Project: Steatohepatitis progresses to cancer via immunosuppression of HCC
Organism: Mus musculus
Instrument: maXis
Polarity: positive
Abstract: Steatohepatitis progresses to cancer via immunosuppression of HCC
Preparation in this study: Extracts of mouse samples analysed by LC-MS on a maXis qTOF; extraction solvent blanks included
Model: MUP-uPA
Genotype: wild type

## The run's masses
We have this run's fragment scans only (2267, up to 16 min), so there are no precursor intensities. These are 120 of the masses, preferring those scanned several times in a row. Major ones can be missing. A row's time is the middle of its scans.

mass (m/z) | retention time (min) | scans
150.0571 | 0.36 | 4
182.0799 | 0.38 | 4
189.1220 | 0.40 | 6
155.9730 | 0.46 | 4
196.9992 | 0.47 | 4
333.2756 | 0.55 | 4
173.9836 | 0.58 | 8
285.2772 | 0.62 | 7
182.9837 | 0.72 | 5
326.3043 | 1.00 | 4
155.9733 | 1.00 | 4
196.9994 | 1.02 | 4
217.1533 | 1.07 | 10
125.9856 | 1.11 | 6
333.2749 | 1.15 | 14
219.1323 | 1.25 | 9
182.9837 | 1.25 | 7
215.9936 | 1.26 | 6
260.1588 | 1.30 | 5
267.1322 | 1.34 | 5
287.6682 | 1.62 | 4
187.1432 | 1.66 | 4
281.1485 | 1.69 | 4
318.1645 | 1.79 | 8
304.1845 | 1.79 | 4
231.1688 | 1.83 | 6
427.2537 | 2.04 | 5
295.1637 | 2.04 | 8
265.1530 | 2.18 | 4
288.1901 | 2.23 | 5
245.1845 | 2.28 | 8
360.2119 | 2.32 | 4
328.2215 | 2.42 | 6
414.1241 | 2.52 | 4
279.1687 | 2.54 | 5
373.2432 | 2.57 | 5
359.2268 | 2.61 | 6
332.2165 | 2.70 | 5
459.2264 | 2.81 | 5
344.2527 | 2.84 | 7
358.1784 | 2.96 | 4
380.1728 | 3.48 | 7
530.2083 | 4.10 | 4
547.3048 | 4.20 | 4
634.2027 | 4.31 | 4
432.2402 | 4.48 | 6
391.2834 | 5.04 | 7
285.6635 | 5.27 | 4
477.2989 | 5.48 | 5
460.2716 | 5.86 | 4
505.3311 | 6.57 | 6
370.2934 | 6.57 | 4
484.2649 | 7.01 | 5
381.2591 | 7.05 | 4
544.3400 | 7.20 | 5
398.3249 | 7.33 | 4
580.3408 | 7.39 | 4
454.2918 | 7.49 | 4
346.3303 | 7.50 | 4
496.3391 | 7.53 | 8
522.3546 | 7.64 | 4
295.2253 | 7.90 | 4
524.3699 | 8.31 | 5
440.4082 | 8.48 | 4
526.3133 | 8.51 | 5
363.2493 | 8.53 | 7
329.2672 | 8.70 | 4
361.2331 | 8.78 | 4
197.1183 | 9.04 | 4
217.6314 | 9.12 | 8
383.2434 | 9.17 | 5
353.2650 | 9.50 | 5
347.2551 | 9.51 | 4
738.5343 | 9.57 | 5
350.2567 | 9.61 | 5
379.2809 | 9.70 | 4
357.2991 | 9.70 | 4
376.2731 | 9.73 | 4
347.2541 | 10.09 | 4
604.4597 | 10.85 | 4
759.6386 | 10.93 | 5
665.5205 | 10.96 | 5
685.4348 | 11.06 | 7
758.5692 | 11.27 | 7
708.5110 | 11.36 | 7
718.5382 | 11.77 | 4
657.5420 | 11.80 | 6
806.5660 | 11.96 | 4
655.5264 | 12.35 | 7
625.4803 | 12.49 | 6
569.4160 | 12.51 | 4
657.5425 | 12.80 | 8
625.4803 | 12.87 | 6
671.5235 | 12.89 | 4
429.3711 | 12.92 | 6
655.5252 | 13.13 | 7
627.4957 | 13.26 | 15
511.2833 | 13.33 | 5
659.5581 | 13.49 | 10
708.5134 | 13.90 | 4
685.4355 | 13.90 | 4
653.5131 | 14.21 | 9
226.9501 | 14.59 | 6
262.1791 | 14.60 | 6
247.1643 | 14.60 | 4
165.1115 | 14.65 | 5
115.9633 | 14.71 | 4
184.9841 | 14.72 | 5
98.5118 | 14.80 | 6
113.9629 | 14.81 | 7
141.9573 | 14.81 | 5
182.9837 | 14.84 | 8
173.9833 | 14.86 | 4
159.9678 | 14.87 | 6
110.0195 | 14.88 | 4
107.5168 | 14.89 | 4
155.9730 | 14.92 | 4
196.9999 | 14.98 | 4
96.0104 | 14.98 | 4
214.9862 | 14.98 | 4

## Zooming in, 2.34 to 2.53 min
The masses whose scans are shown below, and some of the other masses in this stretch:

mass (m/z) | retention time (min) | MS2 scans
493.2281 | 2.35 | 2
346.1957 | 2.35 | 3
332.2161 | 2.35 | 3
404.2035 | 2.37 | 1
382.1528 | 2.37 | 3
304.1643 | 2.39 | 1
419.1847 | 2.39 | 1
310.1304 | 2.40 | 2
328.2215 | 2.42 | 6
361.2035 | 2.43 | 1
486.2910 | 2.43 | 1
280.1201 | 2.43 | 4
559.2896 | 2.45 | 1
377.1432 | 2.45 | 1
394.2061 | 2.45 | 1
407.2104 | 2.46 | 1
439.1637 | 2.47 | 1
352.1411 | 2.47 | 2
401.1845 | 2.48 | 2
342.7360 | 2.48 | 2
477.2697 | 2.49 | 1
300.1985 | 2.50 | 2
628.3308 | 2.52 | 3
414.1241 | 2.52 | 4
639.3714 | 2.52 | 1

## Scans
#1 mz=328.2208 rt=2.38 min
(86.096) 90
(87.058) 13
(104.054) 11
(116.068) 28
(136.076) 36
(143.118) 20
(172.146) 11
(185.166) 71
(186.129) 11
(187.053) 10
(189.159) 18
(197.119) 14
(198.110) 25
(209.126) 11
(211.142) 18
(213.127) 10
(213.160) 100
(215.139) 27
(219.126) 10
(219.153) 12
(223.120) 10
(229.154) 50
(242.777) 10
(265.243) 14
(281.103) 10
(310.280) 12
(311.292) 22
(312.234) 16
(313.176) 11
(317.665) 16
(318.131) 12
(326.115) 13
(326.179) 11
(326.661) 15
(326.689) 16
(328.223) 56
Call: Tentative composition C16H30N3O4+. (p = 0.83).
Annotated peaks: 86.096 = C5H12N+; 116.068 = C5H10NO2+; 136.076 = C8H10NO+; 143.118 = C7H15N2O+; 189.159 = C9H21N2O2+; 198.110 = C10H16NO3+; 209.126 = C11H17N2O2+; 211.142 = C11H19N2O2+; 213.127 = C15H17O+; 213.160 = C11H21N2O2+; 215.139 = C10H19N2O3+; 229.154 = C11H21N2O3+ loss of C5H9NO; 328.223 = C16H30N3O4+ (precursor)
Chance of each structure for C16H29N3O4 [M+H]+: Val-Ile-Pro, CCC(C)C(NC(=O)C(N)C(C)C)C(=O)N1CCCC1C(=O)O (14%); Ile-Val-Pro, CCC(C)C(N)C(=O)NC(C(=O)N1CCCC1C(=O)O)C(C)C (14%); Leu-Val-Pro, CC(C)CC(N)C(=O)NC(C(=O)N1CCCC1C(=O)O)C(C)C (13%); Val-Leu-Pro, CC(C)CC(NC(=O)C(N)C(C)C)C(=O)N1CCCC1C(=O)O (11%); something else (48%)

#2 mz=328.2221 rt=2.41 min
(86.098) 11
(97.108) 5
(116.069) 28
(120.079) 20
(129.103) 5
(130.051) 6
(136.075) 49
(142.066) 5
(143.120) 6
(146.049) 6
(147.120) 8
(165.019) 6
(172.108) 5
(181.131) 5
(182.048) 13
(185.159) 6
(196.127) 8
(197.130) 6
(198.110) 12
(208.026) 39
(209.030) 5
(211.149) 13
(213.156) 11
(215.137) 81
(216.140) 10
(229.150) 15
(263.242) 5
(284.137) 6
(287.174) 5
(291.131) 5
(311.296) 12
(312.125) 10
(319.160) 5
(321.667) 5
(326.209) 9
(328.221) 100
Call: C16H30N3O4+; most likely C16H29N3O4 as [M+H]+. No structure assigned. This scan alone may not settle the call. (p = 0.93).
Annotated peaks: 116.069 = C5H10NO2+; 120.079 = C8H10N+; 130.051 = C5H8NO3+; 136.075 = C8H10NO+; 142.066 = C10H8N+; 165.019 = C8H5O4+; 172.108 = C7H14N3O2+; 181.131 = C10H17N2O+; 196.127 = C6H18N3O4+; 197.130 = C15H17+; 198.110 = C10H16NO3+; 213.156 = C11H21N2O2+; 215.137 = C10H19N2O3+; 328.221 = C16H30N3O4+ (precursor)

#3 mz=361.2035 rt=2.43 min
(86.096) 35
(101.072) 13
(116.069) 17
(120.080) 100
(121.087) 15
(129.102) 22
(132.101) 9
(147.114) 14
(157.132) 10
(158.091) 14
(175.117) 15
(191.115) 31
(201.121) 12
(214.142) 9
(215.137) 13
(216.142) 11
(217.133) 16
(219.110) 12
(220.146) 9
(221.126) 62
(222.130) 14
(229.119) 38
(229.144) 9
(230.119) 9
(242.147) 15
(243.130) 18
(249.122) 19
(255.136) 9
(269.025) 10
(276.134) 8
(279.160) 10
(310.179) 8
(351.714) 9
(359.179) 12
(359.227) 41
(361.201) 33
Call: Tentative composition C15H29N4O6+. This ion alone may not settle the call. (p = 0.63).
Annotated peaks: 86.096 = C5H12N+; 101.072 = C4H9N2O+; 116.069 = C5H10NO2+; 120.080 = C8H10N+; 121.087 = C5H13O3+; 129.102 = C6H13N2O+; 132.101 = C6H14NO2+; 147.114 = C6H15N2O2+; 157.132 = C8H17N2O+; 158.091 = C6H12N3O2+; 175.117 = C6H15N4O2+; 201.121 = C9H17N2O3+; 214.142 = C11H20NO3+; 215.137 = C10H19N2O3+; 217.133 = C13H17N2O+; 219.110 = C12H15N2O2+; 221.126 = C12H17N2O2+; 242.147 = C11H20N3O3+; 249.122 = C13H17N2O3+; 276.134 = C14H18N3O3+

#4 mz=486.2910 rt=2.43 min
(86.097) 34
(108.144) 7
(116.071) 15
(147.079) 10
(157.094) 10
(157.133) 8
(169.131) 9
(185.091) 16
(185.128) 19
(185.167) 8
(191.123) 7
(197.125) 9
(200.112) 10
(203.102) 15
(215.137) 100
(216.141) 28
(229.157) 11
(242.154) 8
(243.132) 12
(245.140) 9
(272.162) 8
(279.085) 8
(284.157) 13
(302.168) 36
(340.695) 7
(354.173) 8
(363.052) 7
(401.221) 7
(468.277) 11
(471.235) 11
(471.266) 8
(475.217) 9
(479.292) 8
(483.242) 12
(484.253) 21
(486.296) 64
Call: Losses from the precursor: H2O to 468.277. Low-mass fragments fit 116.071 C5H10NO2+, 86.097 C5H12N+. Possible markers: 86.097 (leucine or isoleucine immonium).

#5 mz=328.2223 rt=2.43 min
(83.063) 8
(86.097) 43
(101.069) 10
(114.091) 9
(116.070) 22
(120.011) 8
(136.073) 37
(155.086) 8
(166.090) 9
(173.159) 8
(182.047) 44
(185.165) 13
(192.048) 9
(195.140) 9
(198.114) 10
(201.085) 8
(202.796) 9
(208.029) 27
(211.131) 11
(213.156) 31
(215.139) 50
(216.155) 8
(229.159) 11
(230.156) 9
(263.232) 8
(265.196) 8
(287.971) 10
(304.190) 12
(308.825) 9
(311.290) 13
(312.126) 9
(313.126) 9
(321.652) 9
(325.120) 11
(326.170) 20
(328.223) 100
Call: The ion is C16H30N3O4+. This scan alone may not settle the call.

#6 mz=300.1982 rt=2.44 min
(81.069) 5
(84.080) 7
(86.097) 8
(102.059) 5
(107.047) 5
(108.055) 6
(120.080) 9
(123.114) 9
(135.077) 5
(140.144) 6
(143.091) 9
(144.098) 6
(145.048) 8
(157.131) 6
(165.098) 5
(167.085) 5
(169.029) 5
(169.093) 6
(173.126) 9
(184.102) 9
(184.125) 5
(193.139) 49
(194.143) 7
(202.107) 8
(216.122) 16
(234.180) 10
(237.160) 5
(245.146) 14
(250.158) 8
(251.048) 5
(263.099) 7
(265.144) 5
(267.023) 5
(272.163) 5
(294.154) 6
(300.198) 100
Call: Low-mass fragments fit 140.144 C9H18N+, 86.097 C5H12N+, 84.080 C5H10N+. Possible markers: 86.097 (leucine or isoleucine immonium), 84.080 (lysine or pipecolate immonium).

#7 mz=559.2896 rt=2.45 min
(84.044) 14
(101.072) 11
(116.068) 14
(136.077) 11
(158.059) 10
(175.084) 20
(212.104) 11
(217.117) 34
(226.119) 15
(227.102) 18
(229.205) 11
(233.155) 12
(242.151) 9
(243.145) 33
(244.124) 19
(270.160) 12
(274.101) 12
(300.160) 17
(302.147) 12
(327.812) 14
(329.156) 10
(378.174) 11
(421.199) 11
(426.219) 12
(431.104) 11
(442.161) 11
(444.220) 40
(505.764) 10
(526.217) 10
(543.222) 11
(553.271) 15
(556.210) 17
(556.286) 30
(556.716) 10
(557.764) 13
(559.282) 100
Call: Low-mass fragments fit 101.072 C4H9N2O+, 84.044 C4H6NO+. Possible markers: 84.044 (glutamate or glutamine fragment).

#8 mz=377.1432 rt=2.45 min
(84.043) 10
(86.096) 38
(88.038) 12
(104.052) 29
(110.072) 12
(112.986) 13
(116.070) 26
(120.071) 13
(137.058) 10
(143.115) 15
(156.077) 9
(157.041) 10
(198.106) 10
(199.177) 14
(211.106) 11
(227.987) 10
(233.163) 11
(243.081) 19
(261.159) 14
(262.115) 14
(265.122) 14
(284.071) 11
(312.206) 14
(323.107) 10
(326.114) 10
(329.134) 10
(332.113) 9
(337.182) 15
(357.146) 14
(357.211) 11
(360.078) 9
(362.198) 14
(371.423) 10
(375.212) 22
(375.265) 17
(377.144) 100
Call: Tentative composition C17H21N4O6+. This scan alone may not settle the call.

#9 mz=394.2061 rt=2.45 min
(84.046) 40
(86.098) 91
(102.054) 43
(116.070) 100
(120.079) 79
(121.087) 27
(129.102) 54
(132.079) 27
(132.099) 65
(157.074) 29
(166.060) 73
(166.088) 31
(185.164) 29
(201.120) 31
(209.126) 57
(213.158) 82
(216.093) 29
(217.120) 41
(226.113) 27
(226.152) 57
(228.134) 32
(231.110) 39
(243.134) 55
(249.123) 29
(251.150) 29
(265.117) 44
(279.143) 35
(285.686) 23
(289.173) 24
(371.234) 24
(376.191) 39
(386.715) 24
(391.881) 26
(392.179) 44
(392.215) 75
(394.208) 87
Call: Tentative composition C18H28N5O5+. This scan alone may not settle the call. (p = 0.79).
Annotated peaks: 84.046 = C4H6NO+; 86.098 = C5H12N+; 102.054 = C4H8NO2+; 116.070 = C5H10NO2+; 120.079 = C8H10N+; 121.087 = C5H13O3+; 129.102 = C6H13N2O+; 132.079 = C9H10N+; 157.074 = C10H9N2+; 166.060 = C7H8N3O2+; 185.164 = C10H21N2O+; 209.126 = C11H17N2O2+; 213.158 = C11H21N2O2+; 217.120 = C14H17O2+; 226.113 = C5H16N5O5+; 228.134 = C10H18N3O3+; 249.123 = C13H17N2O3+; 265.117 = C13H17N2O4+; 279.143 = C13H19N4O3+; 289.173 = C13H25N2O5+; 394.208 = C18H28N5O5+ (precursor)

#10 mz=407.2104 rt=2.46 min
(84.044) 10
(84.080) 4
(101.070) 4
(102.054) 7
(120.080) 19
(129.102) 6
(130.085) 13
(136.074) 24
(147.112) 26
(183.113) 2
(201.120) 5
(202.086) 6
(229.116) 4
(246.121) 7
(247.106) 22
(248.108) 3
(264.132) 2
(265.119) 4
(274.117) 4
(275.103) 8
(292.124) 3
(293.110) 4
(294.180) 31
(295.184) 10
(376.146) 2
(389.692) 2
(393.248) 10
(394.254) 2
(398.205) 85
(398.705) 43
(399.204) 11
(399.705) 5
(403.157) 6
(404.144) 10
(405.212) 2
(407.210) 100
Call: Low-mass fragments fit 102.054 C4H8NO2+, 84.044 C4H6NO+.

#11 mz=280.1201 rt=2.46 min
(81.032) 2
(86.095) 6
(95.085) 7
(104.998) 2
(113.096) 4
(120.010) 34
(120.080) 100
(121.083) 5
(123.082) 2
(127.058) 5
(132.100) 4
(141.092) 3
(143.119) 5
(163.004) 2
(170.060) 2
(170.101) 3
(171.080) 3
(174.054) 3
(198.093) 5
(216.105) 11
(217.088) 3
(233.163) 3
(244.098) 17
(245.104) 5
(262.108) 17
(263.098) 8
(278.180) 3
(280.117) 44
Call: C11H22NO5S+; most likely C11H21NO5S as [M+H]+. No structure assigned. This scan alone may not settle the call. (p = 0.93).
Annotated peaks: 86.095 = C5H12N+; 95.085 = C7H11+; 113.096 = C7H13O+; 120.010 = C3H6NO2S+; 120.080 = C8H10N+; 127.058 = C7H11S+; 132.100 = C6H14NO2+; 198.093 = C10H16NOS+; 216.105 = C10H18NO2S+ loss of CH2O2 + H2O; 244.098 = C11H18NO3S+ loss of 2 H2O; 262.108 = C11H20NO4S+ loss of H2O; 280.117 = C11H22NO5S+ (precursor)
Chance of each structure for C11H21NO5S [M+H]+: CCCCCC(O)C(SCC(N)C(=O)O)C(=O)O (in silico) (11%); something else (89%)

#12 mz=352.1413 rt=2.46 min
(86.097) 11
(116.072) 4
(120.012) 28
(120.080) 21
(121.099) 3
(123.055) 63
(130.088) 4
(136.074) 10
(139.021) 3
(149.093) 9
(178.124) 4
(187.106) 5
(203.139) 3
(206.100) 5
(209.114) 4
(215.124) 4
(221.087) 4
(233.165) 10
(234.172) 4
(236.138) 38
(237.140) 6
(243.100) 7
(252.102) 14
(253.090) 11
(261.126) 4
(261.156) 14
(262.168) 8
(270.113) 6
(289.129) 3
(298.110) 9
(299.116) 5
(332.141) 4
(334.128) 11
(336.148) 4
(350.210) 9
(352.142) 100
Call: Tentative composition C14H26NO7S+. This scan alone may not settle the call.

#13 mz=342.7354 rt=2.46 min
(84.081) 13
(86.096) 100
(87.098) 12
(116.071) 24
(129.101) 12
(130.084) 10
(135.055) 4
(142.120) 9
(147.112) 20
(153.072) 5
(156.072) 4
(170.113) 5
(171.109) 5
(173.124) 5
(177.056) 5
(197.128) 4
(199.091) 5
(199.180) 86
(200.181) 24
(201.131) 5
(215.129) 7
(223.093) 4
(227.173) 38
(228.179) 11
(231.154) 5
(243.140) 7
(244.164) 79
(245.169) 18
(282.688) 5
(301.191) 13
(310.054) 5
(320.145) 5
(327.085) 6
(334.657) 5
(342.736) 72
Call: Low-mass fragments fit 116.071 C5H10NO2+, 86.096 C5H12N+, 84.081 C5H10N+. Possible markers: 86.096 (leucine or isoleucine immonium).

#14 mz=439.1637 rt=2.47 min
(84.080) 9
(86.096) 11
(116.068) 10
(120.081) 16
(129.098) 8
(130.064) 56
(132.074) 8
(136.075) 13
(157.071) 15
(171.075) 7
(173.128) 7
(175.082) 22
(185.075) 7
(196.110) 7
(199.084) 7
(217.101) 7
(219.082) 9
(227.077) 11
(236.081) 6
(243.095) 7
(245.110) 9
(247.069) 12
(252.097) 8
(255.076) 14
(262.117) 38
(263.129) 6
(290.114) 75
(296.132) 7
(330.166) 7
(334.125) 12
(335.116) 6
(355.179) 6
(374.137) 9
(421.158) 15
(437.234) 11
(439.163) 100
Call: Tentative composition C19H27N4O6S+. This scan alone may not settle the call. (p = 0.65).
Annotated peaks: 84.080 = C5H10N+; 86.096 = C5H12N+; 120.081 = C8H10N+; 130.064 = C9H8N+; 136.075 = C8H10NO+; 157.071 = C5H9N4O2+; 171.075 = C7H11N2O3+; 173.128 = C8H17N2O2+; 175.082 = C5H11N4O3+; 185.075 = C4H13N2O6+; 219.082 = C13H15OS+; 236.081 = C14H10N3O+; 334.125 = C17H20NO6+; 335.116 = C15H19N4O3S+; 355.179 = C16H27N4O3S+ loss of C3O3; 374.137 = C15H24N3O6S+ loss of C4H3N; 439.163 = C19H27N4O6S+ (precursor)

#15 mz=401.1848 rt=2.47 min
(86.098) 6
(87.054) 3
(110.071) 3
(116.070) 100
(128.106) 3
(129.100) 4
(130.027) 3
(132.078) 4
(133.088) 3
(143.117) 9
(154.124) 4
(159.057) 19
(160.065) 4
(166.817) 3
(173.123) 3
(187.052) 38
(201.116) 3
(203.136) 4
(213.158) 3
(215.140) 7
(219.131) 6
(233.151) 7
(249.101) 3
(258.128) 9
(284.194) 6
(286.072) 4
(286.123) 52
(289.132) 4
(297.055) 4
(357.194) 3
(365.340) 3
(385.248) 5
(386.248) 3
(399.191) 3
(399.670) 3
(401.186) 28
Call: Tentative composition C17H29N4O5S+. (p = 0.59).
Annotated peaks: 86.098 = C5H12N+; 116.070 = C5H10NO2+; 143.117 = C7H15N2O+; 159.057 = C6H11N2OS+; 219.131 = C9H19N2O4+; 233.151 = C15H21O2+; 284.194 = C14H26N3O3+; 289.132 = C11H21N4O3S+; 401.186 = C17H29N4O5S+ (precursor)

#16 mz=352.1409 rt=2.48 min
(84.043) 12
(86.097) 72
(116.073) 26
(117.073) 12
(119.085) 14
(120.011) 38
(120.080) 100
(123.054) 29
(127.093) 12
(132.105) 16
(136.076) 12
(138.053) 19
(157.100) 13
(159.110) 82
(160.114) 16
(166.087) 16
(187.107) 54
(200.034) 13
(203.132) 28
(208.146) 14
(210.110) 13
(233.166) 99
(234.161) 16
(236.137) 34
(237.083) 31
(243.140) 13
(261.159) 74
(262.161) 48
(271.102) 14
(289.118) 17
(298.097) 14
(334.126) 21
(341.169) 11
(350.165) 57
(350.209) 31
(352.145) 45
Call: Tentative composition C14H26NO7S+. This scan alone may not settle the call.

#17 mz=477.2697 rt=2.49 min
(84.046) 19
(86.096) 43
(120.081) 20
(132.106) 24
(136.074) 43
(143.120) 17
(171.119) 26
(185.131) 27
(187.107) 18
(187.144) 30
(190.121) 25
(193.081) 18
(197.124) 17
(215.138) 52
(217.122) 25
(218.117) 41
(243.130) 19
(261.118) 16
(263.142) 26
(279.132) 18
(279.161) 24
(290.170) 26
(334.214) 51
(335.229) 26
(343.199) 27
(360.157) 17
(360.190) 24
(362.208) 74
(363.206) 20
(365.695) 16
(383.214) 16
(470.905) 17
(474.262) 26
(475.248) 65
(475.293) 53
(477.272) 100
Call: C24H37N4O6+; most likely C24H36N4O6 as [M+H]+. No structure assigned. This scan alone may not settle the call. (p = 0.90).
Annotated peaks: 86.096 = C5H12N+; 120.081 = C8H10N+; 136.074 = C8H10NO+; 185.131 = C14H17+; 187.107 = C8H15N2O3+; 187.144 = C9H19N2O2+; 190.121 = C12H16NO+; 193.081 = C6H13N2O5+; 197.124 = C5H17N4O4+; 215.138 = C10H19N2O3+; 217.122 = C14H17O2+; 218.117 = C13H16NO2+; 261.118 = C9H17N4O5+; 279.132 = C14H19N2O4+; 334.214 = C23H28NO+; 360.190 = C19H26N3O4+; 363.206 = C23H27N2O2+; 383.214 = C19H31N2O6+ loss of C5H6N2; 477.272 = C24H37N4O6+ (precursor)

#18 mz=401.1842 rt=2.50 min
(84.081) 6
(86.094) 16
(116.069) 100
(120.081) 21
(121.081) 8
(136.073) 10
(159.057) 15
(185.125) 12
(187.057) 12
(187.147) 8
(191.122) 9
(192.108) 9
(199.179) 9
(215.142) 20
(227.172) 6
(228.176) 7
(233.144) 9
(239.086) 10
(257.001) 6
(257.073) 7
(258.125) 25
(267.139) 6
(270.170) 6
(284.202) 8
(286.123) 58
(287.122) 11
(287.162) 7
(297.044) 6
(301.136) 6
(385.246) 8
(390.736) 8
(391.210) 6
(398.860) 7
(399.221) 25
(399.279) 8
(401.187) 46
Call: Low-mass fragments fit 116.069 C5H10NO2+, 86.094 C5H12N+, 84.081 C5H10N+. Possible markers: 86.094 (leucine or isoleucine immonium).

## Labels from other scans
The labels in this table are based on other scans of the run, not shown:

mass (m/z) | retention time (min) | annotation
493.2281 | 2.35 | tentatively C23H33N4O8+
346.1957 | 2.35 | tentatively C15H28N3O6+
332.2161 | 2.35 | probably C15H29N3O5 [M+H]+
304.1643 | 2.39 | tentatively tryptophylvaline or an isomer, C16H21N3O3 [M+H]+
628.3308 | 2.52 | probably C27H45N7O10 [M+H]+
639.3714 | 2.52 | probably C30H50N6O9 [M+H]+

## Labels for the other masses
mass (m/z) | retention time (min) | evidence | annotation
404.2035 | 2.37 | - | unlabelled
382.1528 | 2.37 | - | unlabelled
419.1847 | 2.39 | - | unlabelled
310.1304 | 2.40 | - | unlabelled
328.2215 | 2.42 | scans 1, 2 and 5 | probably C16H29N3O4 [M+H]+
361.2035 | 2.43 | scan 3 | tentatively C15H29N4O6+
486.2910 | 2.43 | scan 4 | unlabelled
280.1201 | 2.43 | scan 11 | probably C11H21NO5S [M+H]+
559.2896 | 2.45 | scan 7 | unlabelled
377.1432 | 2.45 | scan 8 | tentatively C17H21N4O6+
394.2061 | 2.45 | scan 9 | tentatively C18H28N5O5+
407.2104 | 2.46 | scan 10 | unlabelled
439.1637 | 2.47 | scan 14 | tentatively C19H27N4O6S+
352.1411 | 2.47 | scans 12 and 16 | tentatively C14H26NO7S+
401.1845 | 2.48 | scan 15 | tentatively C17H29N4O5S+
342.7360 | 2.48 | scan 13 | unlabelled
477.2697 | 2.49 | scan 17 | probably C24H36N4O6 [M+H]+
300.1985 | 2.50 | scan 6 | unlabelled
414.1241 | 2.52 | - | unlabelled